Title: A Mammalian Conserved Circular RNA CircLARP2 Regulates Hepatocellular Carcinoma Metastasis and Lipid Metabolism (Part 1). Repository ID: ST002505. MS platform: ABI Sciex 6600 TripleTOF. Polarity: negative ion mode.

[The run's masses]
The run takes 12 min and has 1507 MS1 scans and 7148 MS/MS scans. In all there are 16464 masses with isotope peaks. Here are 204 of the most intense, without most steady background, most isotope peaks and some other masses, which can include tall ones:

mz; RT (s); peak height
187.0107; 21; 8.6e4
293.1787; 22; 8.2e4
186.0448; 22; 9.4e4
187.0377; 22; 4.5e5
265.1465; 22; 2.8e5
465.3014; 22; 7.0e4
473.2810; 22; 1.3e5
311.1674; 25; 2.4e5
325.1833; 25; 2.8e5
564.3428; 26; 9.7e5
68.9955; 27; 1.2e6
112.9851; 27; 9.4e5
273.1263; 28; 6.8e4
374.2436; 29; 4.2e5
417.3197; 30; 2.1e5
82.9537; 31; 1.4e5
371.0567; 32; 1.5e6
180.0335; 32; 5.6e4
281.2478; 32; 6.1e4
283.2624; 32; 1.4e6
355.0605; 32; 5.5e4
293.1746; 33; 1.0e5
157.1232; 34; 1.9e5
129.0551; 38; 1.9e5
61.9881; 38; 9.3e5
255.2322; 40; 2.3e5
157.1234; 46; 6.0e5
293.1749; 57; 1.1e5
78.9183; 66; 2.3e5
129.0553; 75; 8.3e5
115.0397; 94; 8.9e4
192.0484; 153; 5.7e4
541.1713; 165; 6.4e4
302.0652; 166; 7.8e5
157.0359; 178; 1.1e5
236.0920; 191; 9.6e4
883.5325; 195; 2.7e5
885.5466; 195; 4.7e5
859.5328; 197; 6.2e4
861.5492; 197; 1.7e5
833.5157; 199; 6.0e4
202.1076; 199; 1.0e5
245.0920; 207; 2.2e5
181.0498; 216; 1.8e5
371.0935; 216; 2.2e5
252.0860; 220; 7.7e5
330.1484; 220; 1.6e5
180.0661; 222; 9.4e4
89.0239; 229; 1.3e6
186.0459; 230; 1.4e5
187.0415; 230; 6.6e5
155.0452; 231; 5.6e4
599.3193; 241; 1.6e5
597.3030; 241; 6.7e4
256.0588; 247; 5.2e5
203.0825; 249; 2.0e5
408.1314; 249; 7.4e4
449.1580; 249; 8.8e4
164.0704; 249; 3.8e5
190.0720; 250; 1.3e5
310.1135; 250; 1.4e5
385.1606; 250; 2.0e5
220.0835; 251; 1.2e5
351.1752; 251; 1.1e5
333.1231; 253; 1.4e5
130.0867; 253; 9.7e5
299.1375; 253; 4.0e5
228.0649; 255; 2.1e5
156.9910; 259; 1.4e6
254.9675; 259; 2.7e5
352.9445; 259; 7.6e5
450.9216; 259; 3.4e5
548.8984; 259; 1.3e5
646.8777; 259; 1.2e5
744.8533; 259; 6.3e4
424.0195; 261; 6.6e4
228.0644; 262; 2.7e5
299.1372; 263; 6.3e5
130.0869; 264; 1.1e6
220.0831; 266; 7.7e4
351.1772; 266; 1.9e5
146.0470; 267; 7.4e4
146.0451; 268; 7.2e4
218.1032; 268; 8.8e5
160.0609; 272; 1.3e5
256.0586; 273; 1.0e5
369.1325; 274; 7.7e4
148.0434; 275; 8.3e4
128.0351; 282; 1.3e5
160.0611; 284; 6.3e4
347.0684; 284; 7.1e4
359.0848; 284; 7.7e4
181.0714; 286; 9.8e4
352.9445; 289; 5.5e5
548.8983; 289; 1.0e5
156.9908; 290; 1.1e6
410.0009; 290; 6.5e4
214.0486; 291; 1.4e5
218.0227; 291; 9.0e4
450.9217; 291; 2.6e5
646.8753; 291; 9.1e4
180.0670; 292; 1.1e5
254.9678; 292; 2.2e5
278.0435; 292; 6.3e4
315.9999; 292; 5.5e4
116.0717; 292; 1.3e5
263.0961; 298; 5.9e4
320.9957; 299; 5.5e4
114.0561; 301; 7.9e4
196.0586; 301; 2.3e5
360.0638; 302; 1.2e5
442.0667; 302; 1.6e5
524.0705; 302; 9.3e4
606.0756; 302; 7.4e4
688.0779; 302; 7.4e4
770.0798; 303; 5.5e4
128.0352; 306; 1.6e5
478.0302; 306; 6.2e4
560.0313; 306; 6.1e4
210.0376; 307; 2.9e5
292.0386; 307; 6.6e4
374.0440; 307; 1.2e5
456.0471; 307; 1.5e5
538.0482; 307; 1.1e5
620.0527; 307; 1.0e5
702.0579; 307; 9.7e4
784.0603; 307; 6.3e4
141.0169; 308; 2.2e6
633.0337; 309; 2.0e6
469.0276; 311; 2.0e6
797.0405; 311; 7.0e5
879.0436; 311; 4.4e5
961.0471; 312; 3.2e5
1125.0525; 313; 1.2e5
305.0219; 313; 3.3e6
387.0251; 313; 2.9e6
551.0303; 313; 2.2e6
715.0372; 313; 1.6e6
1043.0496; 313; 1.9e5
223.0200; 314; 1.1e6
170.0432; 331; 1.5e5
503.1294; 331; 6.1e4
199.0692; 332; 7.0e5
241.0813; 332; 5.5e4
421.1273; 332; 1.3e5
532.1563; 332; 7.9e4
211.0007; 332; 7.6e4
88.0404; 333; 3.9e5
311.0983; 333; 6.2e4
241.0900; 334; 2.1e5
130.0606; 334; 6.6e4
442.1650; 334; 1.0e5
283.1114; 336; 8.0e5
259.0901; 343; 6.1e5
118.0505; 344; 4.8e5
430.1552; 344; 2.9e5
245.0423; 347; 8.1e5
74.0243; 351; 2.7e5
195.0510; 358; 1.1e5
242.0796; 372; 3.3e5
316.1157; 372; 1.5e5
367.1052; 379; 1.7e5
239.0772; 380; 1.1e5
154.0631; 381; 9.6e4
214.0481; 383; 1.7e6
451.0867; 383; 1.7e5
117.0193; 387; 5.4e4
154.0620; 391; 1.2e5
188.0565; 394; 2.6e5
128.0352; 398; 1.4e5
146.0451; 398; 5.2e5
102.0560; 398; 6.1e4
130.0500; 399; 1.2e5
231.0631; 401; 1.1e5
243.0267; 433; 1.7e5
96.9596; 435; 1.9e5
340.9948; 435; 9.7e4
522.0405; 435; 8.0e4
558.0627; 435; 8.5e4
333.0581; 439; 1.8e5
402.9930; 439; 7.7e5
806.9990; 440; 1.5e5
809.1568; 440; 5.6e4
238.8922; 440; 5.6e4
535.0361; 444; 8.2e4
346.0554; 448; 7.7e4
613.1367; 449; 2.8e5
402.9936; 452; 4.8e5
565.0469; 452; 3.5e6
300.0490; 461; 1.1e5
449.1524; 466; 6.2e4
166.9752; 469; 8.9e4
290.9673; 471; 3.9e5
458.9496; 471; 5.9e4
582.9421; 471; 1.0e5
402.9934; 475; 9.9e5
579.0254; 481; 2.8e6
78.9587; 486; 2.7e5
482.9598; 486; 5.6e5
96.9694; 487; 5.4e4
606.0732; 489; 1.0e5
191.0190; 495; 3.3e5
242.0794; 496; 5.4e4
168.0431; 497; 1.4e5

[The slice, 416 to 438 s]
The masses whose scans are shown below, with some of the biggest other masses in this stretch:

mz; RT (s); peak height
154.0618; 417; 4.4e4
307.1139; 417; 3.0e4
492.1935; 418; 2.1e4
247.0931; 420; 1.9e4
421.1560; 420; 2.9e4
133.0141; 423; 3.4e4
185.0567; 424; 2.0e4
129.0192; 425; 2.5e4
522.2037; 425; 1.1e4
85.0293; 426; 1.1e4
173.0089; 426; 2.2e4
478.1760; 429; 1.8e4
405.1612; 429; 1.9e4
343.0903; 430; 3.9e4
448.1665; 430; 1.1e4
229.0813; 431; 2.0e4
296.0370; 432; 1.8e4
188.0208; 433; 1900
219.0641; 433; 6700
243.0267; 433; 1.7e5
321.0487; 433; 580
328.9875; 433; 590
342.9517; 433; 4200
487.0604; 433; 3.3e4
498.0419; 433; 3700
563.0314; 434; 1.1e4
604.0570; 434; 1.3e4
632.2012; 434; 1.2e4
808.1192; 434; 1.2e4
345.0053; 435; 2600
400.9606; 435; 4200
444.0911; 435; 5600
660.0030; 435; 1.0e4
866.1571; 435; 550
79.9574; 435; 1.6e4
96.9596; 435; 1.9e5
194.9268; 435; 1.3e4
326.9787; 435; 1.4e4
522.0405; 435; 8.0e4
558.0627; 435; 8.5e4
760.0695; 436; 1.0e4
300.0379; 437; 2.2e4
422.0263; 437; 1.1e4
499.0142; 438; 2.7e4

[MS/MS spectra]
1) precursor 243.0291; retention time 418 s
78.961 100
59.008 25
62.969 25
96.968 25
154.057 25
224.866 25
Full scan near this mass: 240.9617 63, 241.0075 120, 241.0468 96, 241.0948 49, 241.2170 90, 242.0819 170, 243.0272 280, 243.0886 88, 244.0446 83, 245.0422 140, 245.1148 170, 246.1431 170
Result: Best ion formula, uncertain: C6H12O8P-. This scan alone may not settle the call. Much of the strong signal is not assigned to this ion. The spectrum may be mixed.

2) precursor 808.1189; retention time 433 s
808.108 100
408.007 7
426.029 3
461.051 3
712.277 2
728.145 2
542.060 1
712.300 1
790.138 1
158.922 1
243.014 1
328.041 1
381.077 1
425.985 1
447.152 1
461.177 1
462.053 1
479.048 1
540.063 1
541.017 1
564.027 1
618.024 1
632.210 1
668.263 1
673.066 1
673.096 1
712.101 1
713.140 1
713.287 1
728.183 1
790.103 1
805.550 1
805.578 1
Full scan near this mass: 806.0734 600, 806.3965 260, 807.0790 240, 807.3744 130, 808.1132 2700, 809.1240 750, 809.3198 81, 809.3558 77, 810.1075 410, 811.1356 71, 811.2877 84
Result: Ion C23H37N7O17P3S-, likely [M-H]- of C23H38N7O17P3S; structure open. Confidence 0.98. Class: Fatty Acyls.
Possible structures for C23H38N7O17P3S [M-H]- (probability): CC(=O)SCCNC(=O)CCNC(=O)C(O)C(C)(C)COP(=O)(O)OP(=O)(O)OCC1OC(n2cnc3c(N)ncnc32)C(OP(=O)(O)O)C1O, p=15% | Acetyl-CoA, CC(=O)SCCNC(=O)CCNC(=O)C(O)C(C)(C)COP(=O)(O)OP(=O)(O)OCC1OC(n2cnc3c(N)ncnc32)C(O)C1OP(=O)(O)O, p=9% | CC(C)(COP(=O)(O)OP(=O)(O)OCC1OC(n2cnc3c(N)ncnc32)C(O)C1OP(=O)(O)O)C(O)C(=O)NCCC(=O)NCCSCC=O, p=9% | CC(=O)OSCCNC(=O)CCNC(=O)C(O)C(C)(C)CP(=O)(O)OP(=O)(O)OCC1OC(n2cnc3c(N)ncnc32)C(O)C1OP(=O)(O)O, p=3% | something else, p=64%
Peak formulas, by exact mass: 808.108: C23H37N7O17P3S- (precursor) | 790.103: C23H35N7O16P3S- loss of H2O

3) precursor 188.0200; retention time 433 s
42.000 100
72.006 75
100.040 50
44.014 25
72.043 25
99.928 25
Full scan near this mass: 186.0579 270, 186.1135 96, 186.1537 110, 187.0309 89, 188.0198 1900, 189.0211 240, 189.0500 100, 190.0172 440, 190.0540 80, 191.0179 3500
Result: Ion C6H6NO6-, likely [M-H]- of C6H7NO6; structure open. Confidence 0.82.
Peak formulas, by exact mass: 100.040: C4H6NO2- loss of C2O4 | 44.014: CH2NO- | 42.000: CNO-

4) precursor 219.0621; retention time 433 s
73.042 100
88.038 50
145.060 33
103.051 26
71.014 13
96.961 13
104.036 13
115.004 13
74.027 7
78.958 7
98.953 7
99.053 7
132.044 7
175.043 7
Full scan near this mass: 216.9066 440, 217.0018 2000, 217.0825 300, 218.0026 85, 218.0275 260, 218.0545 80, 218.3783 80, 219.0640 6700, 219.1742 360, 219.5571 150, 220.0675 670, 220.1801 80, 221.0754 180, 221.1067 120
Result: [M-H]- of C7H12N2O6; probably H-ser-asp-oh, NC(CO)C(=O)NC(CC(=O)O)C(=O)O or a near isomer. Confidence 0.74. Class: Carboxylic acids and derivatives.
Peak formulas, by exact mass: 145.060: C5H9N2O3- loss of C2H2O3 | 115.004: C4H3O4- | 104.036: C3H6NO3- | 103.051: C3H7N2O2- | 73.042: C2H5N2O- | 71.014: C3H3O2-

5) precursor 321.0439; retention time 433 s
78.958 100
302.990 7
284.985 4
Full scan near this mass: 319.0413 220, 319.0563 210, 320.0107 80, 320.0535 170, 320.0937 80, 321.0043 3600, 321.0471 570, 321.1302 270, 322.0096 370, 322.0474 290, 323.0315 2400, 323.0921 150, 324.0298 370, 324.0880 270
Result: Reads as inorganic or metal-containing ion. Confidence 0.65.

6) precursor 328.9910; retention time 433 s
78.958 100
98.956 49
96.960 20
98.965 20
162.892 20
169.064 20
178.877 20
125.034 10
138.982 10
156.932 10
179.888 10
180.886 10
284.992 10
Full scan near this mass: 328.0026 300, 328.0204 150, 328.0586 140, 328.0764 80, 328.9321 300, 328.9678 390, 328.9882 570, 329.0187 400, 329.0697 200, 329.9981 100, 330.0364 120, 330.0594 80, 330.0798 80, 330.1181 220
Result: Reads as inorganic or metal-containing ion. Confidence 0.65. The spectrum may be mixed.

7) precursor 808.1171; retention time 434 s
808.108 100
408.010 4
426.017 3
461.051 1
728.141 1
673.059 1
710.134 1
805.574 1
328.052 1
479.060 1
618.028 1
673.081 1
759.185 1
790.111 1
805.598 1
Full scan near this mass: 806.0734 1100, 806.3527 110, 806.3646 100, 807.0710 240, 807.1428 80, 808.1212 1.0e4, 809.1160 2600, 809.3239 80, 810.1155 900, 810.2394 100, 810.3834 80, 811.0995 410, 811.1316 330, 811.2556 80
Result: Formula C23H38N7O17P3S, ion [M-H]-. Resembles Acetyl-CoA (c12ncnc(N)c1ncn2C1OC(COP(=O)(O)OP(=O)(O)OCC(C)(C)C(O)C(=O)NCCC(=O)NCCSC(C)=O)C(OP(=O)(O)O)C1O) but not peak for peak; possibly an isomer. Belongs to Lipids and lipid-like molecules / Fatty Acyls.
Peak formulas, by exact mass: 808.108: C23H37N7O17P3S- (precursor) | 790.111: C23H35N7O16P3S- loss of H2O

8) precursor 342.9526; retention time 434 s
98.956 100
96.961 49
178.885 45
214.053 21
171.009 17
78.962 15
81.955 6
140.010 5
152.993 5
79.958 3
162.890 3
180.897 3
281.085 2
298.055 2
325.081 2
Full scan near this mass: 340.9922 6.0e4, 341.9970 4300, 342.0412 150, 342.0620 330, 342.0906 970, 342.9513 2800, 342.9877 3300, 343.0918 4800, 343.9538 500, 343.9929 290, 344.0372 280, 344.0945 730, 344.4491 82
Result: Reads as inorganic or metal-containing ion. Confidence 0.80. The spectrum may be mixed.

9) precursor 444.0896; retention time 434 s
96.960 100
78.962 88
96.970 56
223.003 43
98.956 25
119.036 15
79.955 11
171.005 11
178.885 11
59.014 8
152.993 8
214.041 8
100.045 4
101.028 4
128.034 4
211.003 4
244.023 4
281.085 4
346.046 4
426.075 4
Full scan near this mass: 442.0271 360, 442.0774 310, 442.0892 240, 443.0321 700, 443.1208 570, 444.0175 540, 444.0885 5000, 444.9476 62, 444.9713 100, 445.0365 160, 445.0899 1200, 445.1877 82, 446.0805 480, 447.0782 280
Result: Reads as inorganic or metal-containing ion. This scan alone may not settle the call. Confidence 0.78.

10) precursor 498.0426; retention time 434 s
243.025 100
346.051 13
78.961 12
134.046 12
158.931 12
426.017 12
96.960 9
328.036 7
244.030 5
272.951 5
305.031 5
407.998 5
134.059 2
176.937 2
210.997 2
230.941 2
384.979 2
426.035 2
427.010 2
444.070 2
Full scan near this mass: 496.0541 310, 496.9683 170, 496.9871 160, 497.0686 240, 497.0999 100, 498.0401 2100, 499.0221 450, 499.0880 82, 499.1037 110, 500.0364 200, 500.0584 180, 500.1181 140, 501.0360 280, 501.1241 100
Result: Best ion formula, uncertain: C13H18N5O12P2-. Another ion of the same compound would help confirm this. Confidence 0.89.
Peak formulas, by exact mass: 426.017: C10H14N5O10P2- loss of C3H4O2

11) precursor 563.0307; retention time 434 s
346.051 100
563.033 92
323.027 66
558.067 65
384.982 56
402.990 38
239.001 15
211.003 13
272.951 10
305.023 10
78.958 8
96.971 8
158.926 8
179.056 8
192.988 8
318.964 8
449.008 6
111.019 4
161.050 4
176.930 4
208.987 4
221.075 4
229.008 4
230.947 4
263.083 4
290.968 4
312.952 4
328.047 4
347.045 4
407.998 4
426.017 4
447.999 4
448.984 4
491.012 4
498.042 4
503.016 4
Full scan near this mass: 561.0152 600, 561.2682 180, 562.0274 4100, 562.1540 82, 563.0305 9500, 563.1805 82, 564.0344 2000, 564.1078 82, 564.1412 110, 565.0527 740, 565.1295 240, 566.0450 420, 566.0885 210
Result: Ion C15H21N2O17P2-, likely [M-H]- of C15H22N2O17P2; structure open. Confidence 0.92. Class: Pyrimidine nucleotides.
Peak formulas, by exact mass: 563.033: C15H21N2O17P2- (precursor) | 491.012: C12H17N2O15P2- loss of C3H4O2 | 346.051: C9H17NO11P- | 230.947: C3H5O8P2- | 179.056: C6H11O6- | 111.019: C4H3N2O2- | 96.971: H2O4P- | 78.958: O3P-

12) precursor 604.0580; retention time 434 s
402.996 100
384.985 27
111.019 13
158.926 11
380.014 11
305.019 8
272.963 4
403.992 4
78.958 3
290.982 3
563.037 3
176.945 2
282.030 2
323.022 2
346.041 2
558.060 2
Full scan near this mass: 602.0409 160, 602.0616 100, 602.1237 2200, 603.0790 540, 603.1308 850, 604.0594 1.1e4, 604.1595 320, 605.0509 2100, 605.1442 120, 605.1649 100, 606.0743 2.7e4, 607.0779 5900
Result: [M-H]- of C17H25N3O17P2, probably CC(=O)NC1C(=O)C(O)C(CO)OC1OP(=O)(O)OP(=O)(O)OCC1OC(n2ccc(=O)[nH]c2=O)C(O)C1O. Confidence 0.75. Class: Pyrimidine nucleotides.
Possible structures for C17H25N3O17P2 [M-H]- (probability): CC(=O)NC1C(=O)C(O)C(CO)OC1OP(=O)(O)OP(=O)(O)OCC1OC(n2ccc(=O)[nH]c2=O)C(O)C1O, p=75% | something else, p=25%
Peak formulas, by exact mass: 111.019: C4H3N2O2- (piece *n1ccc(=O)[nH]c1=O)

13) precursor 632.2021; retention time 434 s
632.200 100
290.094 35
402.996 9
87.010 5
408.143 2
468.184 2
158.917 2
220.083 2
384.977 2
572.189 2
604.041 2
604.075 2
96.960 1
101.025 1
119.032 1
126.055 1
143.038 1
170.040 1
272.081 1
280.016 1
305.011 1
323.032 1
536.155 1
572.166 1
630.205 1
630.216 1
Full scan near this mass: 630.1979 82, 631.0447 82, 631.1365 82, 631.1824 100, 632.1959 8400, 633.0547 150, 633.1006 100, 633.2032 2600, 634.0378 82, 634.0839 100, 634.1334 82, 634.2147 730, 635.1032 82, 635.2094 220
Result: [M-H]- of C23H39NO19; a weak lead is Glycan 3'-Sialyllactose, CC(=O)NC1C(O)CC(OC2C(O)C(CO)OC(OC3C(CO)OC(O)C(O)C3O)C2O)(C(=O)O)OC1C(O)C(O)CO or something close to it. Confidence 0.58. Class: Organooxygen compounds.
Peak formulas, by exact mass: 632.200: C23H38NO19- (precursor) | 402.996: C10H11O17- | 220.083: C8H14NO6- | 87.010: C3H3O3-

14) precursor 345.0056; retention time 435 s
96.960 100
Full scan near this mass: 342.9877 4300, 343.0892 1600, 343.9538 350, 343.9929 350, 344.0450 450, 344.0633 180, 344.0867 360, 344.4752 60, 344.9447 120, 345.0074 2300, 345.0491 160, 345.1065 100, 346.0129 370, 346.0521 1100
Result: Reads as inorganic or metal-containing ion. Confidence 0.80.

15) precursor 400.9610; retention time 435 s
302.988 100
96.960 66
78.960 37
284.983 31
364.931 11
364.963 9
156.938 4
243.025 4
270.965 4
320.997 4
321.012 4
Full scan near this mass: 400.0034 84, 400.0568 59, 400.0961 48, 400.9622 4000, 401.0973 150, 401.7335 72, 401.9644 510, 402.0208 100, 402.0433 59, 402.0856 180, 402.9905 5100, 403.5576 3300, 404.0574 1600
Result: Ion C9H11N2O10P2S-, likely [M-H]- of C9H12N2O10P2S; structure open. This scan alone may not settle the call. Confidence 0.71.
Peak formulas, by exact mass: 302.988: C9H8N2O6PS- loss of H3PO4 | 78.960: O3P-

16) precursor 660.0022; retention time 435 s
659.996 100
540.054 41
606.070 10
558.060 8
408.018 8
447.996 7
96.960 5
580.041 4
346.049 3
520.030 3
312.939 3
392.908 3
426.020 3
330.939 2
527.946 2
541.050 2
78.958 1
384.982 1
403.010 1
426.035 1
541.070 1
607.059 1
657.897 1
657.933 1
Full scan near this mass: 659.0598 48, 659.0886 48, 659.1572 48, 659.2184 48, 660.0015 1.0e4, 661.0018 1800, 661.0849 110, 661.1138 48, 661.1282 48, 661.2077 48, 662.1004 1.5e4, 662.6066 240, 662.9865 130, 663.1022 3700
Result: Best ion formula, uncertain: C15H21N5NaO17P2S-. Another ion of the same compound would help confirm this.

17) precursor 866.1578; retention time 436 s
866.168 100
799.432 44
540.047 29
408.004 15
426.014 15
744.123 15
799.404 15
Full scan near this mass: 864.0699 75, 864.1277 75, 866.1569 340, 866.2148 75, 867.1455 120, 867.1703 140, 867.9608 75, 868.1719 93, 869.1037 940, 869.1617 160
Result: Best ion formula, uncertain: C26H43N7O18P3S-. Confidence 0.63.
Possible structures for C26H44N7O18P3S [M-H]- (probability): 3-hydroxy-2-methylbutanoyl-CoA, CC(O)C(C)C(=O)SCCNC(=O)CCNC(=O)C(O)C(C)(C)COP(=O)(O)OP(=O)(O)OCC1OC(n2cnc3c(N)ncnc32)C(O)C1OP(=O)(O)O, p=27% | hydroxypentanoyl-CoA, CCC(O)CC(=O)SCCNC(=O)CCNC(=O)C(O)C(C)(C)COP(=O)(O)OP(=O)(O)OCC1OC(n2cnc3c(N)ncnc32)C(O)C1OP(=O)(O)O, p=4% | 2-hydroxy-3-methylbutanoyl-CoA, CC(C)C(O)C(=O)SCCNC(=O)CCNC(=O)C(O)C(C)(C)COP(=O)(O)OP(=O)(O)OCC1OC(n2cnc3c(N)ncnc32)C(O)C1OP(=O)(O)O, p=4% | 3-hydroxyisovaleryl-CoA, CC(C)(O)CC(=O)SCCNC(=O)CCNC(=O)C(O)C(C)(C)COP(=O)(O)OP(=O)(O)OCC1OC(n2cnc3c(N)ncnc32)C(O)C1OP(=O)(O)O, p=3% | something else, p=62%

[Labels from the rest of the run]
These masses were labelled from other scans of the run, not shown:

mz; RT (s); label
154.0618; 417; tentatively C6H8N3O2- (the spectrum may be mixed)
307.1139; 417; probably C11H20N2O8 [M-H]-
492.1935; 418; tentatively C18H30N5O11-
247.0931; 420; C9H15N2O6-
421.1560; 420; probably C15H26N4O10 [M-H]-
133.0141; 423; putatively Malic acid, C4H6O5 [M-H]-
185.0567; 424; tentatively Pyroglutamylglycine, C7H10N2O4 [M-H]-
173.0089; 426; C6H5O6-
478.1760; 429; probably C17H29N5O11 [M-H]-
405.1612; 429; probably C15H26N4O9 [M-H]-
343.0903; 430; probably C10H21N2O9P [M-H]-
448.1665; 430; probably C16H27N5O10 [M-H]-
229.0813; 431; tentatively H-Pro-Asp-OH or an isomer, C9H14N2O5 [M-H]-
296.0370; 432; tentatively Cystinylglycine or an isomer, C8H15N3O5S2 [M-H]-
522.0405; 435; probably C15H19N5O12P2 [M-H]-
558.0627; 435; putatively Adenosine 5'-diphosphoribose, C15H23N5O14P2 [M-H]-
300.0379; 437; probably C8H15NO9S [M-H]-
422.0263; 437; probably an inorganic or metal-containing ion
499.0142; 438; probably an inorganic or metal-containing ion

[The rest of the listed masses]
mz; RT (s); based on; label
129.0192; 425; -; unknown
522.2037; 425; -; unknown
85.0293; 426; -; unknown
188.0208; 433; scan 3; probably C6H7NO6 [M-H]-
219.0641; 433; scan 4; likely H-ser-asp-oh or an isomer, C7H12N2O6 [M-H]-
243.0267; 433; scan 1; tentatively C6H12O8P- (the spectrum may be mixed)
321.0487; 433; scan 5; probably an inorganic or metal-containing ion
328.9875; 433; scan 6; probably an inorganic or metal-containing ion
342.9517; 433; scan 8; probably an inorganic or metal-containing ion
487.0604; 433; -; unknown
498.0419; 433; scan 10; tentatively C13H18N5O12P2-
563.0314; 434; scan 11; probably C15H22N2O17P2 [M-H]-
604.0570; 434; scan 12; likely CC(=O)NC1C(=O)C(O)C(CO)OC1OP(=O)(O)OP(=O)(O)OCC1OC(n2ccc(=O)[nH]c2=O)C(O)C1O, C17H25N3O17P2 [M-H]-
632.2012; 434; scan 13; tentatively Glycan 3'-Sialyllactose or an isomer, C23H39NO19 [M-H]-
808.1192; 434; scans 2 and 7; tentatively Acetyl-CoA or an isomer, C23H38N7O17P3S [M-H]-
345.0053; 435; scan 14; probably an inorganic or metal-containing ion
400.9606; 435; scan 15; probably C9H12N2O10P2S [M-H]-
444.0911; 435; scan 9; probably an inorganic or metal-containing ion
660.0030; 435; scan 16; tentatively C15H21N5NaO17P2S-
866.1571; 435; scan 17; tentatively C26H43N7O18P3S-
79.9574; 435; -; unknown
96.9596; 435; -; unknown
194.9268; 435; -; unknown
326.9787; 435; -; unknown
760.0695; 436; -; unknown